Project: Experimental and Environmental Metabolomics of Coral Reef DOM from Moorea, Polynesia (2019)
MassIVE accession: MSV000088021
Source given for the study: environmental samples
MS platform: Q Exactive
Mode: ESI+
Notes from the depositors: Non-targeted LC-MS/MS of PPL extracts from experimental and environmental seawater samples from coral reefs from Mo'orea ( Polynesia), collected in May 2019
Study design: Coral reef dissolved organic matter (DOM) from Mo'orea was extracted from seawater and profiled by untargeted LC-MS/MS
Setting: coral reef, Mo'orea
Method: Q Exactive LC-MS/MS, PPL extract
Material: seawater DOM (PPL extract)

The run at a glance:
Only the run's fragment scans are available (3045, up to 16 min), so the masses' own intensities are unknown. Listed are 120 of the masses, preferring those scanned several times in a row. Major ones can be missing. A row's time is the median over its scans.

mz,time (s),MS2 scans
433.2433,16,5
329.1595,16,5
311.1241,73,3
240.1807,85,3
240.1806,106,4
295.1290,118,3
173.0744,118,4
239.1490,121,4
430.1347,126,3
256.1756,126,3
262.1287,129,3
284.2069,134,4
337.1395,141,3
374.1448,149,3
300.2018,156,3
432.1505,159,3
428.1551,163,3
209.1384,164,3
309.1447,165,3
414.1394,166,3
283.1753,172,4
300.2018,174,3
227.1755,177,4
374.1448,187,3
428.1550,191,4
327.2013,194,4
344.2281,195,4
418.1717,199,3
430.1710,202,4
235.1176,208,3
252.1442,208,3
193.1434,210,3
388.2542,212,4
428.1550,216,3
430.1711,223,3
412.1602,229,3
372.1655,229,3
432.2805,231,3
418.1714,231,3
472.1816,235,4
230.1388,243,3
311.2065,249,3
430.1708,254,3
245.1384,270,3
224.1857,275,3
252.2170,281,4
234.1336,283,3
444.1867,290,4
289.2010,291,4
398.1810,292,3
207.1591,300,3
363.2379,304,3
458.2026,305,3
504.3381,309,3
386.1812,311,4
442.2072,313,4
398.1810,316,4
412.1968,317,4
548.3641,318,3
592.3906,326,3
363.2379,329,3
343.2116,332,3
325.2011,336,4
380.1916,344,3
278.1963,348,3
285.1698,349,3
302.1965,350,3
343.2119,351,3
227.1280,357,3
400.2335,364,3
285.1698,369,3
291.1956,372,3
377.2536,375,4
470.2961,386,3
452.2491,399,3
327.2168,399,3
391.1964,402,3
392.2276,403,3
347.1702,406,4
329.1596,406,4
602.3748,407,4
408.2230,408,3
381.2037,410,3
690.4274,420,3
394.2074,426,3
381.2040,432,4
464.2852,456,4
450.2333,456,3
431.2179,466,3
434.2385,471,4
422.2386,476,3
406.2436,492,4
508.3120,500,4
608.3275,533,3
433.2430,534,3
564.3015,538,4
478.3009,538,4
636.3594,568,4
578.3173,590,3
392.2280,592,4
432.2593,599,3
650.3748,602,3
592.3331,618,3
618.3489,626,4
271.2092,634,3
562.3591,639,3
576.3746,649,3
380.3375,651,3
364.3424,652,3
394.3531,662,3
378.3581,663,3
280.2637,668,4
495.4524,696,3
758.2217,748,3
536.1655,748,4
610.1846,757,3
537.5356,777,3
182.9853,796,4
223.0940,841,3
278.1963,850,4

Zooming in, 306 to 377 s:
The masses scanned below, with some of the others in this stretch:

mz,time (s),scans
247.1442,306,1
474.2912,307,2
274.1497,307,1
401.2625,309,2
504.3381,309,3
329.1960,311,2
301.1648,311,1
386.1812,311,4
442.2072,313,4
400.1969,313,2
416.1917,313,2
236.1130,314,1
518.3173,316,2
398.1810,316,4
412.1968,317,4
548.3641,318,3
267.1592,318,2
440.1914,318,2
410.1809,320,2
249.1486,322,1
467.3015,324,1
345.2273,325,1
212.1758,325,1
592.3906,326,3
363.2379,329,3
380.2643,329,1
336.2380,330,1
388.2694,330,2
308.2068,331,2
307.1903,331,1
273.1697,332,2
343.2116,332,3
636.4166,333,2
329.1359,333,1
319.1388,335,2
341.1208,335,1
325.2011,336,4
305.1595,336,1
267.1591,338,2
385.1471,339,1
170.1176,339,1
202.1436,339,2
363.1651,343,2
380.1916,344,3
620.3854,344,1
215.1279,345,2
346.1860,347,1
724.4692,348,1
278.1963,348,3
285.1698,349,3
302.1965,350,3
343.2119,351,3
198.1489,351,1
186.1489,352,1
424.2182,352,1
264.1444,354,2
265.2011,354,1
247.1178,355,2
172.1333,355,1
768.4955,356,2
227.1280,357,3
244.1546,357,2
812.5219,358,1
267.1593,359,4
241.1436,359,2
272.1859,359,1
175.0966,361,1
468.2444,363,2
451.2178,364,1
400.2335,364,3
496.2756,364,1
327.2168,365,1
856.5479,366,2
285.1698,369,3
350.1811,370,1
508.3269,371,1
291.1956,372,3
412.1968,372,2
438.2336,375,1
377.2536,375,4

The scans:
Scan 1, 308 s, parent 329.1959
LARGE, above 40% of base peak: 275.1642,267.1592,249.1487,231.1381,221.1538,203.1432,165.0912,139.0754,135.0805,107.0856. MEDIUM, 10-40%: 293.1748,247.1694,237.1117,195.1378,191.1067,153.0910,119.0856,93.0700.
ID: Assigned ions: 249.1487 C15H21O3+, 221.1538 C14H21O2+, 203.1432 C14H19O+. Ion C17H29O6+, likely [M+H]+ of C17H28O6; structure open.

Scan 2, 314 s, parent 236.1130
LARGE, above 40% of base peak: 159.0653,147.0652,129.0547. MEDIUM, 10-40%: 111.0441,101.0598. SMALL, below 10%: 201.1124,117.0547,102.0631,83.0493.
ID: Ion C9H18NO6+, likely [M+NH4]+ of C9H14O6; structure open.
Structure candidates for C9H14O6 [M+NH4]+, most likely first: triacetin, CC(=O)OCC(COC(C)=O)OC(C)=O: 0.24; 1,1-diacetyloxypropan-2-yl acetate, CC(=O)OC(C)C(OC(C)=O)OC(C)=O: 0.09; 6-(acetyloxymethoxy)-6-oxohexanoic acid, CC(=O)OCOC(=O)CCCCC(=O)O: 0.09; 3,3-diacetyloxypropyl acetate, CC(=O)OCCC(OC(C)=O)OC(C)=O: 0.05; something else: 0.53

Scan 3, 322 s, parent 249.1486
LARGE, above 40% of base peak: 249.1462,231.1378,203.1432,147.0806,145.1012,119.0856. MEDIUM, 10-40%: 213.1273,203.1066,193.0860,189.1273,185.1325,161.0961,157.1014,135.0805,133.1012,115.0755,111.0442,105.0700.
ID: Fragment formulas: 231.1378 C15H19O2+, 203.1432 C14H19O+, 185.1325 C14H17+, 161.0961 C11H13O+, 145.1012 C11H13+, 119.0856 C9H11+. Tentative: Terrecyclic Acid (C15H20O3, [M+H]+), C12CC(=O)C(=C)C13CC(C)(C)C2CCC3C(=O)O, or a close isomer. The spectrum does not separate it from Damsin (C=C1C(=O)OC2C1CCC(C)C1CCC(=O)C12C). Compound class: Lipids and lipid-like molecules / Prenol lipids.

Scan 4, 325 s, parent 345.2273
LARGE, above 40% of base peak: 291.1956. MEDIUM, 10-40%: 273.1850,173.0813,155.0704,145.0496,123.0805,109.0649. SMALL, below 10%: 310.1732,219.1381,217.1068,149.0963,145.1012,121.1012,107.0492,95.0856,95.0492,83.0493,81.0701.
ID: Fragments: 291.1956 C18H27O3+, 273.1850 C18H25O2+, 155.0704 C8H11O3+, 145.0496 C6H9O4+, 123.0805 C8H11O+, 109.0649 C7H9O+. Ion C18H33O6+, likely [M+H]+ of C18H32O6; structure open.
Structure candidates for C18H32O6 [M+H]+, most likely first: delta14-9-PhytoF, CCC(O)C=CC(O)C1CC(O)C(CCCCCCCC(=O)O)O1: 0.08; FA 18:2+4O, CCC(O)C1CC(O)C(C=CC(O)CCCCCCCC(=O)O)O1: 0.05; delta14-10-PhytoF, CCC(O)C=CC1OC(C(O)CCCCCCCC(=O)O)CC1O: 0.04; something else: 0.83

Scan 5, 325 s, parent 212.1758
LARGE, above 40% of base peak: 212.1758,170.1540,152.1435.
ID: Ion C11H22N3O+, likely [M+H]+ of C11H21N3O; structure open.

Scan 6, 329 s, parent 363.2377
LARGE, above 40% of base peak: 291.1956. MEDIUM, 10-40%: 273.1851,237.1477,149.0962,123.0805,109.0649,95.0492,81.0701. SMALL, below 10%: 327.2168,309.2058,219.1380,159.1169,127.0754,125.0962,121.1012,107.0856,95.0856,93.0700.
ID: Ion C18H35O7+, likely [M+H]+ of C18H34O7; structure open.

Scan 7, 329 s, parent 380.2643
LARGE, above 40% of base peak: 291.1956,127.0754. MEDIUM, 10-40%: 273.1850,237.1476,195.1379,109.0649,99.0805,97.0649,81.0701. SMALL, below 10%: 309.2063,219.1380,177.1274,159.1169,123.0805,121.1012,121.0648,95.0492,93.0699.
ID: Ion C18H38NO7+, likely [M+NH4]+ of C18H34O7; structure open.

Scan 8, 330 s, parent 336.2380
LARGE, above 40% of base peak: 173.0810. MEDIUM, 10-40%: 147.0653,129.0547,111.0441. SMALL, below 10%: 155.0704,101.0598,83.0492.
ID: Fragments: 173.0810 C8H13O4+, 155.0704 C8H11O3+, 111.0441 C6H7O2+. The ion is C16H34NO6+.

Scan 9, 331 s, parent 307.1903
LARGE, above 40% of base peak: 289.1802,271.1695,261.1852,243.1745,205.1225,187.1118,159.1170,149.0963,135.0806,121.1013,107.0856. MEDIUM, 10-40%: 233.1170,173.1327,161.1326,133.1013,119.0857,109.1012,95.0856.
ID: Assigned product ions: 205.1225 C13H17O2+, 159.1170 C12H15+, 149.0963 C10H13O+, 107.0856 C8H11+. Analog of Damsin (C=C1C(=O)OC2C1CCC(C)C1CCC(=O)C12C); mass difference +58.0419, +C3H6O. Formula C18H26O4, [M+H]+. Treat the relationship as a lead only.

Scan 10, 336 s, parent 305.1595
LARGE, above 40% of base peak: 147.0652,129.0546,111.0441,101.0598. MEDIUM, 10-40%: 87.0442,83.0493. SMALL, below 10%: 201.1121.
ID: Fragments: 111.0441 C6H7O2+, 101.0598 C5H9O2+, 87.0442 C4H7O2+, 83.0493 C5H7O+. Ion C14H25O7+, likely [M+H]+ of C14H24O7; structure open.

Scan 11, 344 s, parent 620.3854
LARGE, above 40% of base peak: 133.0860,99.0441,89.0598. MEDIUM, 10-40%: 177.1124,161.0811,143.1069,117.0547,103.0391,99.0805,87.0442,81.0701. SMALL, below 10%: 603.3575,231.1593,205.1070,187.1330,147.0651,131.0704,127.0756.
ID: Ion C27H58NO14+, likely [M+NH4]+ of C27H54O14; structure open.

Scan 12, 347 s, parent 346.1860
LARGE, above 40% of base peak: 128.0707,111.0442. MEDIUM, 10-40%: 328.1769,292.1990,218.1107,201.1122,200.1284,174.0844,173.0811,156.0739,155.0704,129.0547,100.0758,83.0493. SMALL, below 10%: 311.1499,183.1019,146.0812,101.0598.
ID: Ion C16H28NO7+, likely [M+H]+ of C16H27NO7; structure open.

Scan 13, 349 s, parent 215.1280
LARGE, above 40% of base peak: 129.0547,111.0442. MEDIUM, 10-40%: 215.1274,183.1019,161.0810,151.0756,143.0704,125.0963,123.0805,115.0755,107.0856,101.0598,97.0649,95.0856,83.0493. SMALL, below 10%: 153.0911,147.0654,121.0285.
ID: The ion is C11H19O4+. Possibly formed in the source.

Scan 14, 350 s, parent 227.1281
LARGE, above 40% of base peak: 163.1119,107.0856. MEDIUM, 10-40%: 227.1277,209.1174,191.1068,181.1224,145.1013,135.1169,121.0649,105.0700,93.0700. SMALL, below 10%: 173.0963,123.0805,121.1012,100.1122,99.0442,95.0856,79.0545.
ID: The ion is C12H19O4+.

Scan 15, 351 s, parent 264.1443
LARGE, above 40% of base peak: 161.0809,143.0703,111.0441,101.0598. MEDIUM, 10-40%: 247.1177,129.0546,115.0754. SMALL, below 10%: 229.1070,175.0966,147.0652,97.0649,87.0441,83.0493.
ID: Fragment formulas: 161.0809 C7H13O4+, 143.0703 C7H11O3+, 111.0441 C6H7O2+, 101.0598 C5H9O2+. The ion is C11H22NO6+.

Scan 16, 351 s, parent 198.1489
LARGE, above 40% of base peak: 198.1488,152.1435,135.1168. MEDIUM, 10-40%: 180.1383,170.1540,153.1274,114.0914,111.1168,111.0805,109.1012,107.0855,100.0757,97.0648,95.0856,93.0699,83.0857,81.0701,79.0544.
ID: Fragment formulas: 152.1435 C10H18N+, 135.1168 C10H15+. The ion is C11H20NO2+.

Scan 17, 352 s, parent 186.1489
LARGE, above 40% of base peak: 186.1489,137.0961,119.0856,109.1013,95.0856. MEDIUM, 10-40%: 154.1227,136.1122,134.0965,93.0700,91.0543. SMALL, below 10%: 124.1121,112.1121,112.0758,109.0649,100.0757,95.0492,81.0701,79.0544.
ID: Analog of gabapentin (NCC1(CC(=O)O)CCCCC1); mass difference +14.0157, +CH2. So [M+H]+ of C10H19NO2. The link is tentative.

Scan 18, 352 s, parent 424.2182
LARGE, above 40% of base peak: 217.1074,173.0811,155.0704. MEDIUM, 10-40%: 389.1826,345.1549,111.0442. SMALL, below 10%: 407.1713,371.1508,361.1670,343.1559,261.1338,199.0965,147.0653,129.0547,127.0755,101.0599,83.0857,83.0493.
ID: Ion C18H34NO10+, likely [M+NH4]+ of C18H30O10; structure open. Class: Carboxylic acids and derivatives.
Structure candidates for C18H30O10 [M+NH4]+, most likely first: O=C(O)CCCCC(=O)OCCOCCOCCOC(=O)CCCCC(=O)O: 0.30; O=C(CCCCC(=O)OCCOC(=O)CCCCC(=O)OCCO)OCCO: 0.05; O=C(O)CCCCC(=O)OCCOCCOC(=O)CCCCC(=O)OCCO (in silico): 0.03; something else: 0.62

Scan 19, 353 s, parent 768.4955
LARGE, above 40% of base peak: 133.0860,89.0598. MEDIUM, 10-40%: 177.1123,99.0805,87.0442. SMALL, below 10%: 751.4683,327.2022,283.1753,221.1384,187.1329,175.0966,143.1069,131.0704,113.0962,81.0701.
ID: Ion C34H74NO17+, likely [M+NH4]+ of C34H70O17; structure open. Class: Organooxygen compounds.
Structure candidates for C34H70O17 [M+NH4]+, most likely first: CCC(CO)(COCCOCCOCCOCCOCCOCCOCCO)COCCOCCOCCOCCOCCOCCOCCO (in silico): 0.07; CCC(COCCOCCOCCOCCO)(COCCOCCOCCOCCOCCO)COCCOCCOCCOCCOCCO (in silico): 0.04; something else: 0.89

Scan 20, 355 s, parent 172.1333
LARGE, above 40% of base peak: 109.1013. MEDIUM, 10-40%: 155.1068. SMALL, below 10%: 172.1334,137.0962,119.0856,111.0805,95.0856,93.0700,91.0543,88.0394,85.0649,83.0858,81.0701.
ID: Fragment formulas: 155.1068 C9H15O2+, 137.0962 C9H13O+, 119.0856 C9H11+, 109.1013 C8H13+. Ion C9H18NO2+, likely [M+NH4]+ of C9H14O2; structure open.

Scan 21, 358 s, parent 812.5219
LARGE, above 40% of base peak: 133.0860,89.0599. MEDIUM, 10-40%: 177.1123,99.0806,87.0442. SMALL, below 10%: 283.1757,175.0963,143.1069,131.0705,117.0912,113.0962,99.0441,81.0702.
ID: Ion C36H78NO18+, likely [M+NH4]+ of C36H74O18; structure open. Class: Organooxygen compounds.

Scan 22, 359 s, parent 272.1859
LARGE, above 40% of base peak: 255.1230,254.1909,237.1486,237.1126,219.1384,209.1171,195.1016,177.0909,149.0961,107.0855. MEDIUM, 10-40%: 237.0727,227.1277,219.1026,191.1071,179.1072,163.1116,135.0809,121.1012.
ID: Assigned ions: 237.1486 C14H21O3+, 195.1016 C11H15O3+. Ion C14H26NO4+, likely [M+NH4]+ of C14H22O4; structure open.

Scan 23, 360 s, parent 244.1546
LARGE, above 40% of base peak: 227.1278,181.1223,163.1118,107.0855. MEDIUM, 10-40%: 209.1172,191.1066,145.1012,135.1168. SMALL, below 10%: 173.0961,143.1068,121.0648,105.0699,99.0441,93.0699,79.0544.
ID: The ion is C12H22NO4+.

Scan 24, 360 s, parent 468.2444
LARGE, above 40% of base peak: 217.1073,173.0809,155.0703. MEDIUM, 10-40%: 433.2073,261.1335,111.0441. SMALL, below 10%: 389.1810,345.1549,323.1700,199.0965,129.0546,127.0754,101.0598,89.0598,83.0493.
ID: Assigned ions: 433.2073 C20H33O10+, 261.1335 C12H21O6+, 217.1073 C10H17O5+, 173.0809 C8H13O4+, 155.0703 C8H11O3+, 111.0441 C6H7O2+. Ion C20H38NO11+, likely [M+NH4]+ of C20H34O11; structure open. Class: Carboxylic acids and derivatives.
Structure candidates for C20H34O11 [M+NH4]+, most likely first: O=C(O)CCCCC(=O)OCCOCCOCCOCCOC(=O)CCCCC(=O)O: 0.07; O=C(CCCCC(=O)OCCOCCOC(=O)CCCCC(=O)OCCO)OCCO (in silico): 0.05; something else: 0.88

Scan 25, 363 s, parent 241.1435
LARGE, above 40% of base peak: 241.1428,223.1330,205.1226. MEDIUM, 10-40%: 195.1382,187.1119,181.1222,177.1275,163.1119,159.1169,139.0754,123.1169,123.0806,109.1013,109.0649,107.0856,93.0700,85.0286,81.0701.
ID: The ion is C13H21O4+.

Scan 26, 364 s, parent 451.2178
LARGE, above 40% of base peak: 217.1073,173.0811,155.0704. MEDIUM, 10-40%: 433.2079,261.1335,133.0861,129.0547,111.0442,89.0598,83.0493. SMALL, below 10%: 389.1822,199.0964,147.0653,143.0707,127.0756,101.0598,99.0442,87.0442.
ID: Elutes with scan 24, and the two masses fit one molecule, C20H34O11, as [M+NH4]+ there and [M+H]+ here. That would make the ion C20H35O11+.
Structure candidates for C20H34O11 [M+H]+, most likely first: O=C(O)CCCCC(=O)OCCOCCOC(=O)CCCCC(=O)OCCOCCO (in silico): 0.08; O=C(CCCCC(=O)OCCOCCOC(=O)CCCCC(=O)OCCO)OCCO (in silico): 0.06; something else: 0.86

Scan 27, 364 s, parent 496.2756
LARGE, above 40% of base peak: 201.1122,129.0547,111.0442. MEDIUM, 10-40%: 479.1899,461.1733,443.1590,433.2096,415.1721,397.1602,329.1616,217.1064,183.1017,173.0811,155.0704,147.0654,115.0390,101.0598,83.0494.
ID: Fragments: 217.1064 C10H17O5+, 201.1122 C10H17O4+, 111.0442 C6H7O2+, 101.0598 C5H9O2+. Ion C22H42NO11+, likely [M+NH4]+ of C22H38O11; structure open. Class: Carboxylic acids and derivatives.

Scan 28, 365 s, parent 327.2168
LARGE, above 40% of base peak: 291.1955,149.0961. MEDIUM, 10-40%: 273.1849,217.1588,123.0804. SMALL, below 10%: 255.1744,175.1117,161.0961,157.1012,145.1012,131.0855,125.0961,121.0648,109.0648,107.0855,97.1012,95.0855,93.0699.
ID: Ion C18H31O5+, likely [M+H]+ of C18H30O5; structure open.

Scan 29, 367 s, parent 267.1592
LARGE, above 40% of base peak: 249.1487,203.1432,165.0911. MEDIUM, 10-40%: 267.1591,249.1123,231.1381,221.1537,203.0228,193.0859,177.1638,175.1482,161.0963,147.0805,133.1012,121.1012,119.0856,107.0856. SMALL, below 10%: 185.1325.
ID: Fragment formulas: 249.1487 C15H21O3+, 221.1537 C14H21O2+, 203.1432 C14H19O+, 165.0911 C10H13O2+. The ion is C15H23O4+. Class: Prenol lipids.

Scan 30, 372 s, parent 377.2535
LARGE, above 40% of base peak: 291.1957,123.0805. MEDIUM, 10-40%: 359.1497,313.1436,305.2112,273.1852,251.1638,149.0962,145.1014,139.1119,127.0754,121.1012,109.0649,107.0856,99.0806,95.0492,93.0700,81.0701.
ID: Assigned ions: 291.1957 C18H27O3+, 123.0805 C8H11O+, 109.0649 C7H9O+. Ion C19H37O7+, likely [M+H]+ of C19H36O7; structure open. Class: Fatty Acyls.

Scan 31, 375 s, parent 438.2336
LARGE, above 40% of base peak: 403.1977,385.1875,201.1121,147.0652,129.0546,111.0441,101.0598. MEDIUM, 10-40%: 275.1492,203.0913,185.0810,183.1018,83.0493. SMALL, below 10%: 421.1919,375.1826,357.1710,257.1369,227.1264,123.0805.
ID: Ion C19H36NO10+, likely [M+NH4]+ of C19H32O10; structure open.

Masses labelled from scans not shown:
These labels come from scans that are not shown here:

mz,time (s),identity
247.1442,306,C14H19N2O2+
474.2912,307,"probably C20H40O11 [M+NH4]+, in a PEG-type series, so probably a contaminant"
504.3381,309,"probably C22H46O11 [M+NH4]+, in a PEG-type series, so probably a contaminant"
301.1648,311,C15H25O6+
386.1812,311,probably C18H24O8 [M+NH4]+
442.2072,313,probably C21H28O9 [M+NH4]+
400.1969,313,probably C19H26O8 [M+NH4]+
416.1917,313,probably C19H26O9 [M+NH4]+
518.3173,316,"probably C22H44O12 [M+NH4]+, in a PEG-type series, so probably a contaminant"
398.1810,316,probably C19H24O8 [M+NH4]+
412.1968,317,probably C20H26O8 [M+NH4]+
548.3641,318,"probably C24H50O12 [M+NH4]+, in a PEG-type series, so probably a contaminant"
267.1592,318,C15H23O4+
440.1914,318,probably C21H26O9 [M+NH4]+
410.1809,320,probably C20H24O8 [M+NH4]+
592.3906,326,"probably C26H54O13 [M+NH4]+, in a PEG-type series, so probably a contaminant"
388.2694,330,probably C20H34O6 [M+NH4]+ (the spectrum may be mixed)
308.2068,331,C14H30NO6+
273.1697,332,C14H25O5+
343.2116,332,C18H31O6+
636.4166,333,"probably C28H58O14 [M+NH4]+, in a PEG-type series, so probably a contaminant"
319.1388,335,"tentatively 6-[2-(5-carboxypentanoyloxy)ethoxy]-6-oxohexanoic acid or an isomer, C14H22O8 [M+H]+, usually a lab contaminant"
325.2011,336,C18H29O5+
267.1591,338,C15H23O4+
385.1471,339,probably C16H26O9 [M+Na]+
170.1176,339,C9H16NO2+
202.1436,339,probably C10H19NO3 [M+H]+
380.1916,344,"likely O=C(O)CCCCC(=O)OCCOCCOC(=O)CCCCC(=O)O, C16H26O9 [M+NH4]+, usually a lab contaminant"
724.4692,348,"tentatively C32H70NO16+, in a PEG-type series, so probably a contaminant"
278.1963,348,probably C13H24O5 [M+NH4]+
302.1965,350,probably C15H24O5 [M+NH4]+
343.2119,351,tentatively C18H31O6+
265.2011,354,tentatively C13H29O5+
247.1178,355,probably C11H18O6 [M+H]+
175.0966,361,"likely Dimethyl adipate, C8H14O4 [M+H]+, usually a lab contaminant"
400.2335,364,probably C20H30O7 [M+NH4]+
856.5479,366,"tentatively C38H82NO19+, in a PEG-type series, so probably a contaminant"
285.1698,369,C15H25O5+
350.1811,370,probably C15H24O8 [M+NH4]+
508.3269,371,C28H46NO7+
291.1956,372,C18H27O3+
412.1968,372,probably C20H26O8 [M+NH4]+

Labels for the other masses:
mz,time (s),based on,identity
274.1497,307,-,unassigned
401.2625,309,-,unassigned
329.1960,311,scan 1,probably C17H28O6 [M+H]+
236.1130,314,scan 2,probably C9H14O6 [M+NH4]+
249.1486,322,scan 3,"tentatively Terrecyclic Acid or an isomer, C15H20O3 [M+H]+"
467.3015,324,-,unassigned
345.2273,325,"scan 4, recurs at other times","probably C18H32O6 [M+H]+ (perhaps background, or a peak's tail)"
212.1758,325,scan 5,probably C11H21N3O [M+H]+
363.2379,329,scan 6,probably C18H34O7 [M+H]+
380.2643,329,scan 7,probably C18H34O7 [M+NH4]+
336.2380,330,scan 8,C16H34NO6+
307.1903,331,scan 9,probably C18H26O4 [M+H]+
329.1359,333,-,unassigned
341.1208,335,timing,"probably [M+Na]+ of the molecule that gives 319.1388 (C14H22O8), usually a lab contaminant"
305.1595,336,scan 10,probably C14H24O7 [M+H]+
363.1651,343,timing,"probably [M+H]+ of the molecule that gives 380.1916 (likely O=C(O)CCCCC(=O)OCCOCCOC(=O)CCCCC(=O)O), usually a lab contaminant"
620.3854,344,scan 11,probably C27H54O14 [M+NH4]+
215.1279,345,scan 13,C11H19O4+
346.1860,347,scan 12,probably C16H27NO7 [M+H]+
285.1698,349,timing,probably [M+H]+ of the molecule that gives 302.1965 (C15H24O5)
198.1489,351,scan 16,C11H20NO2+
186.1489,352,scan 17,probably C10H19NO2 [M+H]+
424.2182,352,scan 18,probably C18H30O10 [M+NH4]+
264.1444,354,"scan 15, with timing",probably [M+NH4]+ of the molecule that gives 247.1178 (C11H18O6)
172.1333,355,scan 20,probably C9H14O2 [M+NH4]+
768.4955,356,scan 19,"probably C34H70O17 [M+NH4]+, in a PEG-type series, so probably a contaminant"
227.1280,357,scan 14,C12H19O4+
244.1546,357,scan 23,C12H22NO4+
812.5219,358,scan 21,"probably C36H74O18 [M+NH4]+, in a PEG-type series, so probably a contaminant"
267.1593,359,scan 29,C15H23O4+
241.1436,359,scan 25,C13H21O4+
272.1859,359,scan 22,probably C14H22O4 [M+NH4]+
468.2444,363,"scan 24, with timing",probably [M+NH4]+ of the molecule that gives 451.2178 (C20H34O11)
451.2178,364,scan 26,probably C20H34O11 [M+H]+
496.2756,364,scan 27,probably C22H38O11 [M+NH4]+
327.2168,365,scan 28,probably C18H30O5 [M+H]+
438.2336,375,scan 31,probably C19H32O10 [M+NH4]+
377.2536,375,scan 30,probably C19H36O7 [M+H]+

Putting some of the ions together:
- At 335 s, 2 masses probably come from one molecule, tentatively 6-[2-(5-carboxypentanoyloxy)ethoxy]-6-oxohexanoic acid or an isomer (C14H22O8), usually a lab contaminant: 319.1388 [M+H]+ and 341.1208 [M+Na]+.
- At 344 s, 2 masses probably come from one molecule, likely O=C(O)CCCCC(=O)OCCOCCOC(=O)CCCCC(=O)O (C16H26O9), usually a lab contaminant: 380.1916 [M+NH4]+ and 363.1651 [M+H]+.
- At 350 s, 2 masses probably come from one molecule, C15H24O5: 302.1965 [M+NH4]+ and 285.1698 [M+H]+.
- At 355 s, 2 masses probably come from one molecule, C11H18O6: 247.1178 [M+H]+ and 264.1444 [M+NH4]+.
- At 364 s, 2 masses probably come from one molecule, C20H34O11: 451.2178 [M+H]+ and 468.2444 [M+NH4]+.